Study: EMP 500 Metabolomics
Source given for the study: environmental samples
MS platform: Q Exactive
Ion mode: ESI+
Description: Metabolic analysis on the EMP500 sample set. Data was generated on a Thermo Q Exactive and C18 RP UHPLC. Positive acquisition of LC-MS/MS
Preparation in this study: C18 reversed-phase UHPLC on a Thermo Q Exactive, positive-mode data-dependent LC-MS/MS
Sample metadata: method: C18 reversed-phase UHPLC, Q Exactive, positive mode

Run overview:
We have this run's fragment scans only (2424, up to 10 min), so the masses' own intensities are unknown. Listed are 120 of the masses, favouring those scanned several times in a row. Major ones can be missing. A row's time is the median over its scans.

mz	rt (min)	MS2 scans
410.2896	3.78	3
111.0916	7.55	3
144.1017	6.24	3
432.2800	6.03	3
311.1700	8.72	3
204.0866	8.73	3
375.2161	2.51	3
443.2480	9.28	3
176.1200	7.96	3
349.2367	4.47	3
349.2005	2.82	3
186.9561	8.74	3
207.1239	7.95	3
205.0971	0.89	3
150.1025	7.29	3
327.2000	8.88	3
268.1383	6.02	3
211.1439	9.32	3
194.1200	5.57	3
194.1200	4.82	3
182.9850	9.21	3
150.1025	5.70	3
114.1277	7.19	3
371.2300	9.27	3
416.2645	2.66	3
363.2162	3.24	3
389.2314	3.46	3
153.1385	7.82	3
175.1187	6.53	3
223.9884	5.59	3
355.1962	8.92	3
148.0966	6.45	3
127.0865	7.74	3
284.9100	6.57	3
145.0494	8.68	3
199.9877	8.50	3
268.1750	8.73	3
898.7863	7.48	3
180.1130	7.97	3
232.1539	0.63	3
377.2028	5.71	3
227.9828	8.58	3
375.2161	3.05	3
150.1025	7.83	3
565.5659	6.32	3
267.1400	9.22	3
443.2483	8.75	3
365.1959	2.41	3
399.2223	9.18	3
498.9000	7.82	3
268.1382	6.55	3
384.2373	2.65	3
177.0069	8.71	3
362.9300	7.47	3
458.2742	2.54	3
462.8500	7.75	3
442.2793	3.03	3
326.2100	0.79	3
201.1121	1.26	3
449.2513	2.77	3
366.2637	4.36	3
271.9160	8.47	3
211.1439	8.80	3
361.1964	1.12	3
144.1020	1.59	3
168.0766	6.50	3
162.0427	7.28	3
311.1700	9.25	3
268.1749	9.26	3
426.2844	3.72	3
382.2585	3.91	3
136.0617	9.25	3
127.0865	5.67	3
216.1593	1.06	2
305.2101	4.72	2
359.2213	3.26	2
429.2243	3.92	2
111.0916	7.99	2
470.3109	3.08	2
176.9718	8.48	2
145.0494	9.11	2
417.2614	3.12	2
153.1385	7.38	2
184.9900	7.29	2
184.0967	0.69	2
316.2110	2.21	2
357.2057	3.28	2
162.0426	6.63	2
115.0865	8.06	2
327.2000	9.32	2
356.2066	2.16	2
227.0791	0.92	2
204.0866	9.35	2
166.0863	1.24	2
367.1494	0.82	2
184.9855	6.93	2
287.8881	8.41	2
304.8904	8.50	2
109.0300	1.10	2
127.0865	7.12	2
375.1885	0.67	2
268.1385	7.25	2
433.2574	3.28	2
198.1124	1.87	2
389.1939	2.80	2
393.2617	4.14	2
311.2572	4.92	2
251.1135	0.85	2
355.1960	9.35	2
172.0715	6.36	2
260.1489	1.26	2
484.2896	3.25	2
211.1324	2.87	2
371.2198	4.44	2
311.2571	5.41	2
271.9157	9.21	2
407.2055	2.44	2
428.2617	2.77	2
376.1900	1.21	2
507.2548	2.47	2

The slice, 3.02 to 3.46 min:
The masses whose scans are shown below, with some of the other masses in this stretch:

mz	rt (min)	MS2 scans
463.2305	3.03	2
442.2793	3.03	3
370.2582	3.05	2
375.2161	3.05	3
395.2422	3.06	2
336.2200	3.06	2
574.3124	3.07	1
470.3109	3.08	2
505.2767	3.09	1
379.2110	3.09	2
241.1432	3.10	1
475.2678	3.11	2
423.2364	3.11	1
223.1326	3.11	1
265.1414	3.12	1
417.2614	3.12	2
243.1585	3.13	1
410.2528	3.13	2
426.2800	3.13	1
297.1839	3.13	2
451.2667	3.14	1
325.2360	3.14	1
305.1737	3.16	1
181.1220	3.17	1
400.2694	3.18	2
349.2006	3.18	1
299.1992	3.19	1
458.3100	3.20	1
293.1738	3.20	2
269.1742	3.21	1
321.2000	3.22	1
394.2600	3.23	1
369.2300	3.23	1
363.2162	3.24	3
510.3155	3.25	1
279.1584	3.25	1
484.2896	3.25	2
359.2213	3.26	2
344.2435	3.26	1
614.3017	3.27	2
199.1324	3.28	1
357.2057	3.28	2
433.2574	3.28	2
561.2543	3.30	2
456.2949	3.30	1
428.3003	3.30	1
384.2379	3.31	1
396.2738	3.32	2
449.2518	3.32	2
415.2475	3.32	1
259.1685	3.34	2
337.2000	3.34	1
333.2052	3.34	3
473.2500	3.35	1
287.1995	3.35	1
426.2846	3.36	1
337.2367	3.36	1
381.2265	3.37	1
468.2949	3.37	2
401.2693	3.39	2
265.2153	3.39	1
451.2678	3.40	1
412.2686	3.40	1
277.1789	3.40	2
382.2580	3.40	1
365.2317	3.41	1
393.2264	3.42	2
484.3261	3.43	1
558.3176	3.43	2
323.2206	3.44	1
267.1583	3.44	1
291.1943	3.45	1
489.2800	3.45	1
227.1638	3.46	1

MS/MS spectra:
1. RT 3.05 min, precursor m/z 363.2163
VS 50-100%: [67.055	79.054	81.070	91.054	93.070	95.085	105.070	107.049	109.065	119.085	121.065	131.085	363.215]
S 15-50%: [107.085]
C21H31O5+; most likely C21H30O5 as [M+H]+. No structure assigned.
Peak assignments:
  363.215: C21H31O5+ (precursor)
  131.085: C10H11+
  121.065: C8H9O+
  119.085: C9H11+
  109.065: C7H9O+
  107.085: C8H11+
  107.049: C7H7O+
  105.070: C8H9+
  95.085: C7H11+
  93.070: C7H9+
  91.054: C7H7+
  81.070: C6H9+
  79.054: C6H7+
  67.055: C5H7+

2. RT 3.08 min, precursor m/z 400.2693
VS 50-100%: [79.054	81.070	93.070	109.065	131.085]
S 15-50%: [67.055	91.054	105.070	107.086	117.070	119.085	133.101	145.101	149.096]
The ion is C21H38NO6+.
Peak assignments:
  149.096: C10H13O+
  145.101: C11H13+
  133.101: C10H13+
  131.085: C10H11+
  119.085: C9H11+
  117.070: C9H9+
  109.065: C7H9O+
  107.086: C8H11+
  105.070: C8H9+
  93.070: C7H9+
  91.054: C7H7+
  81.070: C6H9+
  79.054: C6H7+
  67.055: C5H7+

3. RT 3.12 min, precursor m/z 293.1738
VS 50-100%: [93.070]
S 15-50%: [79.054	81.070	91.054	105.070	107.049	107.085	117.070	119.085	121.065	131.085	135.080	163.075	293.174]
The ion is C17H25O4+.
Peak assignments:
  293.174: C17H25O4+ (precursor)
  163.075: C10H11O2+
  135.080: C9H11O+
  131.085: C10H11+
  121.065: C8H9O+
  119.085: C9H11+
  117.070: C9H9+
  107.085: C8H11+
  107.049: C7H7O+
  105.070: C8H9+
  93.070: C7H9+
  91.054: C7H7+
  81.070: C6H9+
  79.054: C6H7+

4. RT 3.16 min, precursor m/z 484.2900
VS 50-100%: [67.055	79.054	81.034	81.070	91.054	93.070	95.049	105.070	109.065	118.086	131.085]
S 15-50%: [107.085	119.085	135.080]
Ion formula probably C25H42NO8+.
Peak assignments:
  135.080: C9H11O+
  131.085: C10H11+
  119.085: C9H11+
  118.086: C5H12NO2+
  109.065: C7H9O+
  107.085: C8H11+
  105.070: C8H9+
  95.049: C6H7O+
  93.070: C7H9+
  91.054: C7H7+
  81.070: C6H9+
  81.034: C5H5O+
  79.054: C6H7+
  67.055: C5H7+

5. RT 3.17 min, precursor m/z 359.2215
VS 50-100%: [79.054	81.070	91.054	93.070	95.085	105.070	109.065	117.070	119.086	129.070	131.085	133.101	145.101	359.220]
C22H31O4+; most likely C22H30O4 as [M+H]+. No structure assigned.
Ranked candidates for C22H30O4 [M+H]+:
  Canrenoic acid, CC12CCC(=O)C=C1C=CC1C2CCC2(C)C1CCC2(O)CCC(=O)O: 0.19
  not listed: 0.81
Peak assignments:
  359.220: C22H31O4+ (precursor)
  145.101: C11H13+
  133.101: C10H13+
  131.085: C10H11+
  129.070: C10H9+
  119.086: C9H11+
  117.070: C9H9+
  109.065: C7H9O+
  105.070: C8H9+
  95.085: C7H11+
  93.070: C7H9+
  91.054: C7H7+
  81.070: C6H9+
  79.054: C6H7+

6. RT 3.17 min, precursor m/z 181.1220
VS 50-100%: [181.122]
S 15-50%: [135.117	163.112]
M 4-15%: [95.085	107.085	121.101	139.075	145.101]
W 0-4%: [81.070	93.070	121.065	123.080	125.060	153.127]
Level 2: Dihydroactinidiolide | C11H16O2 | [M+H]+ | O1C(=O)C=C2C(C)(C)CCCC12C. Class: Benzofurans.
Peak assignments:
  181.122: C11H17O2+ (precursor)
  163.112: C11H15O+ (loss of H2O)
  153.127: C10H17O+ (loss of CO)
  145.101: C11H13+ (loss of 2 H2O)
  139.075: C8H11O2+ (loss of C3H6)
  135.117: C10H15+ (loss of CH2O2)
  125.060: C7H9O2+ (loss of C4H8)
  123.080: C8H11O+ (loss of C3H6O)
  121.101: C9H13+ (loss of C2H4O2)
  121.065: C8H9O+ (loss of C3H8O)
  107.085: C8H11+ (loss of C3H6O2)
  95.085: C7H11+ (loss of C4H6O2)
  93.070: C7H9+ (loss of C4H8O2)
  81.070: C6H9+

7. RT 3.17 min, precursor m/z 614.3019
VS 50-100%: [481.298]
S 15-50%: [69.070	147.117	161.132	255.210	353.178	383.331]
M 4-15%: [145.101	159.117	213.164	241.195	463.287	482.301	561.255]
C27H52NO10S2+; most likely C27H48O10S2 as [M+NH4]+. No structure assigned.

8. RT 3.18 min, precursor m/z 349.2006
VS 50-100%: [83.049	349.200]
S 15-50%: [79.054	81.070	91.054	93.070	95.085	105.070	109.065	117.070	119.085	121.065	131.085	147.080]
The ion is C20H29O5+.
Peak assignments:
  349.200: C20H29O5+ (precursor)
  147.080: C10H11O+
  131.085: C10H11+
  121.065: C8H9O+
  119.085: C9H11+
  117.070: C9H9+
  109.065: C7H9O+
  105.070: C8H9+
  95.085: C7H11+
  93.070: C7H9+
  91.054: C7H7+
  83.049: C5H7O+
  81.070: C6H9+
  79.054: C6H7+

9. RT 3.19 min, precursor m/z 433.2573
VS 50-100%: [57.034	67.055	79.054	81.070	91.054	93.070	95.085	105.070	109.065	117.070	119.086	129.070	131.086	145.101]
Ion formula probably C23H38NaO6+. Another ion of the same compound would help confirm this.
Peak assignments:
  145.101: C11H13+
  131.086: C10H11+
  129.070: C10H9+
  119.086: C9H11+
  117.070: C9H9+
  109.065: C7H9O+
  105.070: C8H9+
  95.085: C7H11+
  93.070: C7H9+
  91.054: C7H7+
  81.070: C6H9+
  79.054: C6H7+
  67.055: C5H7+
  57.034: C3H5O+

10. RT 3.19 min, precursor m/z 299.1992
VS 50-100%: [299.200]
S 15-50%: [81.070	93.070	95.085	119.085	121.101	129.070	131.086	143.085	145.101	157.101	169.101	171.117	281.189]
The ion is C20H27O2+.
Peak assignments:
  299.200: C20H27O2+ (precursor)
  281.189: C20H25O+ (loss of H2O)
  171.117: C13H15+
  169.101: C13H13+
  157.101: C12H13+
  145.101: C11H13+
  143.085: C11H11+
  131.086: C10H11+
  129.070: C10H9+
  121.101: C9H13+
  119.085: C9H11+
  95.085: C7H11+
  93.070: C7H9+
  81.070: C6H9+

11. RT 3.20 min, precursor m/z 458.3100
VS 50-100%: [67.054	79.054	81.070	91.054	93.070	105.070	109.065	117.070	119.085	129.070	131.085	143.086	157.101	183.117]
Ion formula probably C24H44NO7+. Another ion of the same compound would help confirm this.
Peak assignments:
  183.117: C14H15+
  157.101: C12H13+
  143.086: C11H11+
  131.085: C10H11+
  129.070: C10H9+
  119.085: C9H11+
  117.070: C9H9+
  109.065: C7H9O+
  105.070: C8H9+
  93.070: C7H9+
  91.054: C7H7+
  81.070: C6H9+
  79.054: C6H7+
  67.054: C5H7+

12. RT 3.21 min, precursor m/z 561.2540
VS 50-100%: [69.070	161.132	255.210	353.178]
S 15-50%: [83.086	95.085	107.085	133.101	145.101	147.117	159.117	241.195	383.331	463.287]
Ion formula probably C27H45O8S2+. Class: Steroids and steroid derivatives.
Peak assignments:
  463.287: C27H43O4S+ (loss of H2O4S)
  353.178: C19H29O4S+
  255.210: C19H27+
  241.195: C18H25+
  161.132: C12H17+
  159.117: C12H15+
  147.117: C11H15+
  145.101: C11H13+
  133.101: C10H13+
  107.085: C8H11+
  95.085: C7H11+
  83.086: C6H11+
  69.070: C5H9+

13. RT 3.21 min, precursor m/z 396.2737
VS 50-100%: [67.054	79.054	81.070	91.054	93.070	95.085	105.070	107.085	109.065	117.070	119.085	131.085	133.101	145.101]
C22H38NO5+; most likely C22H34O5 as [M+NH4]+. No structure assigned.
Ranked candidates for C22H34O5 [M+NH4]+:
  CC(=O)OCC1=CC(=O)CC2C1(C)CCC(C)C2(C)CCC(C)CC(=O)O: 0.17
  not listed: 0.83
Peak assignments:
  145.101: C11H13+
  133.101: C10H13+
  131.085: C10H11+
  119.085: C9H11+
  117.070: C9H9+
  109.065: C7H9O+
  107.085: C8H11+
  105.070: C8H9+
  95.085: C7H11+
  93.070: C7H9+
  91.054: C7H7+
  81.070: C6H9+
  79.054: C6H7+
  67.054: C5H7+

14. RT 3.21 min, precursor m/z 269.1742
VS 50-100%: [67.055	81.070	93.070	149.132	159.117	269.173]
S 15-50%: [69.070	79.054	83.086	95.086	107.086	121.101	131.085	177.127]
The ion is C15H25O4+.
Peak assignments:
  269.173: C15H25O4+ (precursor)
  177.127: C12H17O+ (loss of C3H8O3)
  159.117: C12H15+
  149.132: C11H17+
  131.085: C10H11+
  121.101: C9H13+
  107.086: C8H11+
  95.086: C7H11+
  93.070: C7H9+
  83.086: C6H11+
  81.070: C6H9+
  79.054: C6H7+
  69.070: C5H9+
  67.055: C5H7+

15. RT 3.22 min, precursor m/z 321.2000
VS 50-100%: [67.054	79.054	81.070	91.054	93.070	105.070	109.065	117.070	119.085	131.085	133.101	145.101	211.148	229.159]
Formula candidates: C18H29N2OS+, score 0.13. By mass alone: 145.101 C11H13+, 133.101 C10H13+, 131.085 C10H11+, 119.085 C9H11+, 117.070 C9H9+, 109.065 C7H9O+, 105.070 C8H9+, 93.070 C7H9+, 91.054 C7H7+, 81.070 C6H9+, 79.054 C6H7+, 67.054 C5H7+.

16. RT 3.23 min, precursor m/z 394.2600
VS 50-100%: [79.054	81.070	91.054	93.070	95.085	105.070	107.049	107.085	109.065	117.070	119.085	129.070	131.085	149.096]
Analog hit: 2(3H)-Furanone, 5-[4-[1-(acetyloxy)-4-oxo-5-[(2Z)-2-penten-1-yl]-2-cyclopenten-1-yl]butyl]dihydro- | CCC=CCC1C(=O)C=CC1(CCCCC1CCC(=O)O1)OC(C)=O | [M+NH4]+ | delta +28.0313 | +C2H4. That gives C22H32O5 ([M+NH4]+). The scaffold is a hypothesis.
Peak assignments:
  149.096: C10H13O+
  131.085: C10H11+
  129.070: C10H9+
  119.085: C9H11+
  117.070: C9H9+
  109.065: C7H9O+
  107.085: C8H11+
  107.049: C7H7O+
  105.070: C8H9+
  95.085: C7H11+
  93.070: C7H9+
  91.054: C7H7+
  81.070: C6H9+
  79.054: C6H7+

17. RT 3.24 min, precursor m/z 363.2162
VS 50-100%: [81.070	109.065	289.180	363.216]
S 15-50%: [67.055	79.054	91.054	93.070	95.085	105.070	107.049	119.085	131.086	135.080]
C21H31O5+; most likely C21H30O5 as [M+H]+. No structure assigned.
Peak assignments:
  363.216: C21H31O5+ (precursor)
  289.180: C18H25O3+ (loss of C3H6O2)
  135.080: C9H11O+
  131.086: C10H11+
  119.085: C9H11+
  109.065: C7H9O+
  107.049: C7H7O+
  105.070: C8H9+
  95.085: C7H11+
  93.070: C7H9+
  91.054: C7H7+
  81.070: C6H9+
  79.054: C6H7+
  67.055: C5H7+

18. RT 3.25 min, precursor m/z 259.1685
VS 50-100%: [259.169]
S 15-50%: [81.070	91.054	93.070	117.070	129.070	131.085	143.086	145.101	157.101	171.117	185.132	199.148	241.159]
The ion is C17H23O2+.
Peak assignments:
  259.169: C17H23O2+ (precursor)
  241.159: C17H21O+ (loss of H2O)
  199.148: C15H19+ (loss of C2H4O2)
  185.132: C14H17+ (loss of C3H6O2)
  171.117: C13H15+ (loss of C4H8O2)
  157.101: C12H13+
  145.101: C11H13+
  143.086: C11H11+
  131.085: C10H11+
  129.070: C10H9+
  117.070: C9H9+
  93.070: C7H9+
  91.054: C7H7+
  81.070: C6H9+

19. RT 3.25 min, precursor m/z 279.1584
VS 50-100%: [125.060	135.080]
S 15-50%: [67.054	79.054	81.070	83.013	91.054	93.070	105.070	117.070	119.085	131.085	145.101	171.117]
The ion is C16H23O4+.
Peak assignments:
  171.117: C13H15+
  145.101: C11H13+
  135.080: C9H11O+
  131.085: C10H11+
  125.060: C7H9O2+
  119.085: C9H11+
  117.070: C9H9+
  105.070: C8H9+
  93.070: C7H9+
  91.054: C7H7+
  83.013: C4H3O2+
  81.070: C6H9+
  79.054: C6H7+
  67.054: C5H7+

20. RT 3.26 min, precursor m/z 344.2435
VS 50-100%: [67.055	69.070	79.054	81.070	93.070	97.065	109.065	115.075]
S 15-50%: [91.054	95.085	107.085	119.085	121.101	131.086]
C18H34NO5+; most likely C18H30O5 as [M+NH4]+. No structure assigned.
Peak assignments:
  131.086: C10H11+
  121.101: C9H13+
  119.085: C9H11+
  115.075: C6H11O2+
  109.065: C7H9O+
  107.085: C8H11+
  97.065: C6H9O+
  95.085: C7H11+
  93.070: C7H9+
  91.054: C7H7+
  81.070: C6H9+
  79.054: C6H7+
  69.070: C5H9+
  67.055: C5H7+

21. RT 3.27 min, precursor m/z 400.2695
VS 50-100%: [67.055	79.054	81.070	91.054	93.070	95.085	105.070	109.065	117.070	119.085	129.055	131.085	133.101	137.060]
C21H38NO6+; most likely C21H34O6 as [M+NH4]+. No structure assigned.
Peak assignments:
  137.060: C8H9O2+
  133.101: C10H13+
  131.085: C10H11+
  129.055: C6H9O3+
  119.085: C9H11+
  117.070: C9H9+
  109.065: C7H9O+
  105.070: C8H9+
  95.085: C7H11+
  93.070: C7H9+
  91.054: C7H7+
  81.070: C6H9+
  79.054: C6H7+
  67.055: C5H7+

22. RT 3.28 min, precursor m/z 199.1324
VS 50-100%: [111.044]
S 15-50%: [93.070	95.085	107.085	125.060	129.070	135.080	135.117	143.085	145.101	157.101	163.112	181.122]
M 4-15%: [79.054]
The ion is C11H19O3+.
Peak assignments:
  181.122: C11H17O2+ (loss of H2O)
  163.112: C11H15O+ (loss of 2 H2O)
  145.101: C11H13+ (loss of 3 H2O)
  135.117: C10H15+ (loss of CH2O2 + H2O)
  135.080: C9H11O+
  129.070: C10H9+
  125.060: C7H9O2+ (loss of C4H10O)
  111.044: C6H7O2+ (loss of C5H12O)
  107.085: C8H11+ (loss of C3H8O3)
  95.085: C7H11+
  93.070: C7H9+
  79.054: C6H7+

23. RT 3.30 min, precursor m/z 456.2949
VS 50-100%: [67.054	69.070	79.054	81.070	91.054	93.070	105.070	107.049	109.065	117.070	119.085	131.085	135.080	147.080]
C24H42NO7+; most likely C24H38O7 as [M+NH4]+. No structure assigned.
Peak assignments:
  147.080: C10H11O+
  135.080: C9H11O+
  131.085: C10H11+
  119.085: C9H11+
  117.070: C9H9+
  109.065: C7H9O+
  107.049: C7H7O+
  105.070: C8H9+
  93.070: C7H9+
  91.054: C7H7+
  81.070: C6H9+
  79.054: C6H7+
  69.070: C5H9+
  67.054: C5H7+

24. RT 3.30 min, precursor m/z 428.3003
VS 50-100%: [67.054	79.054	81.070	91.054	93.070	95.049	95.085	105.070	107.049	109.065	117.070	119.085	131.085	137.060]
C23H42NO6+; most likely C23H38O6 as [M+NH4]+. No structure assigned.
Peak assignments:
  137.060: C8H9O2+
  131.085: C10H11+
  119.085: C9H11+
  117.070: C9H9+
  109.065: C7H9O+
  107.049: C7H7O+
  105.070: C8H9+
  95.085: C7H11+
  95.049: C6H7O+
  93.070: C7H9+
  91.054: C7H7+
  81.070: C6H9+
  79.054: C6H7+
  67.054: C5H7+

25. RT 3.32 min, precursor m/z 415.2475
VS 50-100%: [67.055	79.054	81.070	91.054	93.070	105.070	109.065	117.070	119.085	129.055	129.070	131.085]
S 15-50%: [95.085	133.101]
The ion is C25H35O5+.
Peak assignments:
  133.101: C10H13+
  131.085: C10H11+
  129.070: C10H9+
  129.055: C6H9O3+
  119.085: C9H11+
  117.070: C9H9+
  109.065: C7H9O+
  105.070: C8H9+
  95.085: C7H11+
  93.070: C7H9+
  91.054: C7H7+
  81.070: C6H9+
  79.054: C6H7+
  67.055: C5H7+

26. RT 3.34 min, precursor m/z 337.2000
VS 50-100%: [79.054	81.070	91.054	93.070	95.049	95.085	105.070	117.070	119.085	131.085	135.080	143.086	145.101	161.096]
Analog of 11-Ketotestosterone (CC12CCC(=O)C=C1CCC1C2C(=O)CC2(C)C(O)CCC12); mass difference +34.0055, +H2O2. Likely C19H28O5, observed as [M+H]+. The formula is firmer than the structure.
Peak assignments:
  161.096: C11H13O+
  145.101: C11H13+
  143.086: C11H11+
  135.080: C9H11O+
  131.085: C10H11+
  119.085: C9H11+
  117.070: C9H9+
  105.070: C8H9+
  95.085: C7H11+
  95.049: C6H7O+
  93.070: C7H9+
  91.054: C7H7+
  81.070: C6H9+
  79.054: C6H7+

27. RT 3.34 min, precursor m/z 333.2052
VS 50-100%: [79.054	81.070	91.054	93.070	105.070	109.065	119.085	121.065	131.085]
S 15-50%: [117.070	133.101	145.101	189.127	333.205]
The ion is C20H29O4+.
Peak assignments:
  333.205: C20H29O4+ (precursor)
  189.127: C13H17O+
  145.101: C11H13+
  133.101: C10H13+
  131.085: C10H11+
  121.065: C8H9O+
  119.085: C9H11+
  117.070: C9H9+
  109.065: C7H9O+
  105.070: C8H9+
  93.070: C7H9+
  91.054: C7H7+
  81.070: C6H9+
  79.054: C6H7+

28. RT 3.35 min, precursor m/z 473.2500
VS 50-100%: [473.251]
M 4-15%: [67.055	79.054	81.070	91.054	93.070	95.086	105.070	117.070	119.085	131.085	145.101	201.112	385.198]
Ion formula probably C25H38NaO7+. Another ion of the same compound would help confirm this.
Peak assignments:
  473.251: C25H38NaO7+ (precursor)
  385.198: C21H30NaO5+ (loss of C4H8O2)
  201.112: C10H17O4+
  145.101: C11H13+
  131.085: C10H11+
  119.085: C9H11+
  117.070: C9H9+
  105.070: C8H9+
  95.086: C7H11+
  93.070: C7H9+
  91.054: C7H7+
  81.070: C6H9+
  79.054: C6H7+
  67.055: C5H7+

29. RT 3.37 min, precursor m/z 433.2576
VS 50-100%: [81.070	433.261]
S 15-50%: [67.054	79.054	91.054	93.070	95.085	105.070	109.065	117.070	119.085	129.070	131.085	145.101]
Level 3: related to the [M+H]+ ion of Bufarenogin, CC12CCC(O)CC1CCC1C2C(=O)C(O)C2(C)C(c3ccc(=O)oc3)CCC12O, with +CH4 (+16.0313 Da). That gives C25H36O6 ([M+H]+). The formula is firmer than the structure.
Peak assignments:
  433.261: C25H37O6+ (precursor)
  145.101: C11H13+
  131.085: C10H11+
  129.070: C10H9+
  119.085: C9H11+
  117.070: C9H9+
  109.065: C7H9O+
  105.070: C8H9+
  95.085: C7H11+
  93.070: C7H9+
  91.054: C7H7+
  81.070: C6H9+
  79.054: C6H7+
  67.054: C5H7+

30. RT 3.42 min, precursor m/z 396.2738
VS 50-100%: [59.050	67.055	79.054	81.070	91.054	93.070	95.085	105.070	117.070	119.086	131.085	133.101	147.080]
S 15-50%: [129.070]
C22H38NO5+; most likely C22H34O5 as [M+NH4]+. No structure assigned.
Peak assignments:
  147.080: C10H11O+
  133.101: C10H13+
  131.085: C10H11+
  129.070: C10H9+
  119.086: C9H11+
  117.070: C9H9+
  105.070: C8H9+
  95.085: C7H11+
  93.070: C7H9+
  91.054: C7H7+
  81.070: C6H9+
  79.054: C6H7+
  67.055: C5H7+
  59.050: C3H7O+

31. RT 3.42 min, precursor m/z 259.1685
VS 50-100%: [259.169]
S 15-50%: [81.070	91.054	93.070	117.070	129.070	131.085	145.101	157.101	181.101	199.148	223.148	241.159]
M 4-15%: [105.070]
The ion is C17H23O2+.
Peak assignments:
  259.169: C17H23O2+ (precursor)
  241.159: C17H21O+ (loss of H2O)
  223.148: C17H19+ (loss of 2 H2O)
  199.148: C15H19+ (loss of C2H4O2)
  181.101: C14H13+
  157.101: C12H13+
  145.101: C11H13+
  131.085: C10H11+
  129.070: C10H9+
  117.070: C9H9+
  105.070: C8H9+
  93.070: C7H9+
  91.054: C7H7+
  81.070: C6H9+

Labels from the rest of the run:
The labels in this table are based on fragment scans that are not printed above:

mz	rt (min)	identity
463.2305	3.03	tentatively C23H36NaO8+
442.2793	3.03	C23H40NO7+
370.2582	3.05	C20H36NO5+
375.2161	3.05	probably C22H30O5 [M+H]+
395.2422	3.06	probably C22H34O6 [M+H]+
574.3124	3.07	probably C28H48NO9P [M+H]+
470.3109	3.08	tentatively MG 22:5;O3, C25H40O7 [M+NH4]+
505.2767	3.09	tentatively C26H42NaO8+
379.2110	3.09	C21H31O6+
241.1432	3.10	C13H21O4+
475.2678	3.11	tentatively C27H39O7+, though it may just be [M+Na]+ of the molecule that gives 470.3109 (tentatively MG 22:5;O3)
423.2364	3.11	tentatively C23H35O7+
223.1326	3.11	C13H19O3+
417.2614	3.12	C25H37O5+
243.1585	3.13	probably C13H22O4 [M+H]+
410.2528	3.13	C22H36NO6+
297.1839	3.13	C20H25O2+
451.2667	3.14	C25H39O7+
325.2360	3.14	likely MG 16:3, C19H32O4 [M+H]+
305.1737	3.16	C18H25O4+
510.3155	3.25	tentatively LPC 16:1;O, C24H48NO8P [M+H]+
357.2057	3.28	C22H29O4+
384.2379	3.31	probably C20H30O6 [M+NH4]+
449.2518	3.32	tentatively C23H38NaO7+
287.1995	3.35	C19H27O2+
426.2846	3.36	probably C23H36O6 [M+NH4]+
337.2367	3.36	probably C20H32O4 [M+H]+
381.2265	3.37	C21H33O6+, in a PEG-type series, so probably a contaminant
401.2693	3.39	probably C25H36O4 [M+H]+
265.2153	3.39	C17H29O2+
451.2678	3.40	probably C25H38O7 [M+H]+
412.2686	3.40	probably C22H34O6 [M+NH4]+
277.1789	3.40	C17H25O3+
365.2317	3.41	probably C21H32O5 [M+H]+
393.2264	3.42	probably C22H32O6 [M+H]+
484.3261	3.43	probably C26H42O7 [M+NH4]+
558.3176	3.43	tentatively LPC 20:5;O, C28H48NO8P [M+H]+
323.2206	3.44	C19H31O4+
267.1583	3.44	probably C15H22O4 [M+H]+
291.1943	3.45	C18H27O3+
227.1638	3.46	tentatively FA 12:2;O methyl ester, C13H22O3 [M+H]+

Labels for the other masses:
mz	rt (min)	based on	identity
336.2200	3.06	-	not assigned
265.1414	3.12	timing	probably [M+Na]+ of the molecule that gives 243.1585 (C13H22O4)
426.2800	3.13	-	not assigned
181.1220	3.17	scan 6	putatively Dihydroactinidiolide, C11H16O2 [M+H]+
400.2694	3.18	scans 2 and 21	probably C21H34O6 [M+NH4]+
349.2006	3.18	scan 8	C20H29O5+
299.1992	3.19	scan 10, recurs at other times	C20H27O2+ (perhaps background, or a peak's tail)
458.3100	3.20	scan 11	tentatively C24H44NO7+
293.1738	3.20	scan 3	C17H25O4+, in a PEG-type series, so probably a contaminant
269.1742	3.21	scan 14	C15H25O4+
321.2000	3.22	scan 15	not assigned
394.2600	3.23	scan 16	probably C22H32O5 [M+NH4]+
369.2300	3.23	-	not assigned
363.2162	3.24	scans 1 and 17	probably C21H30O5 [M+H]+
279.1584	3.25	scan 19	C16H23O4+, in a PEG-type series, so probably a contaminant
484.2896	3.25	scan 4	tentatively C25H42NO8+
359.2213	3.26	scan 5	probably C22H30O4 [M+H]+
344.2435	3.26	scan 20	probably C18H30O5 [M+NH4]+
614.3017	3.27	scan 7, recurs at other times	probably C27H48O10S2 [M+NH4]+ (perhaps background, or a peak's tail)
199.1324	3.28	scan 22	C11H19O3+
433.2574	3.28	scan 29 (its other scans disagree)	probably C25H36O6 [M+H]+
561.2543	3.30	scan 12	tentatively C27H45O8S2+
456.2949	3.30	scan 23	probably C24H38O7 [M+NH4]+
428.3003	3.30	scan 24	probably C23H38O6 [M+NH4]+
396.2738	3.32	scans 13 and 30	probably C22H34O5 [M+NH4]+
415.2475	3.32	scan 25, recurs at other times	C25H35O5+ (perhaps background, or a peak's tail)
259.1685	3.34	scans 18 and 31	C17H23O2+
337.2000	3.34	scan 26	probably C19H28O5 [M+H]+, in a PEG-type series, so probably a contaminant
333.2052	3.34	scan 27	C20H29O4+
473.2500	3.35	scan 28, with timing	probably [M+Na]+ of the molecule that gives 451.2678 (C25H38O7)
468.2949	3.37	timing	probably [M+NH4]+ of the molecule that gives 451.2678 (C25H38O7)
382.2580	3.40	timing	probably [M+NH4]+ of the molecule that gives 365.2317 (C21H32O5)
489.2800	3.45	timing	probably [M+Na]+ of the molecule that gives 484.3261 (C26H42O7)

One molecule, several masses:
- At 3.13 min, 2 masses probably come from one molecule, C13H22O4: 243.1585 [M+H]+ and 265.1414 [M+Na]+.
- At 3.40 min, 3 masses probably come from one molecule, C25H38O7: 451.2678 [M+H]+, 473.2500 [M+Na]+ and 468.2949 [M+NH4]+.
- At 3.41 min, 2 masses probably come from one molecule, C21H32O5: 365.2317 [M+H]+ and 382.2580 [M+NH4]+.
- At 3.43 min, 2 masses probably come from one molecule, C26H42O7: 484.3261 [M+NH4]+ and 489.2800 [M+Na]+.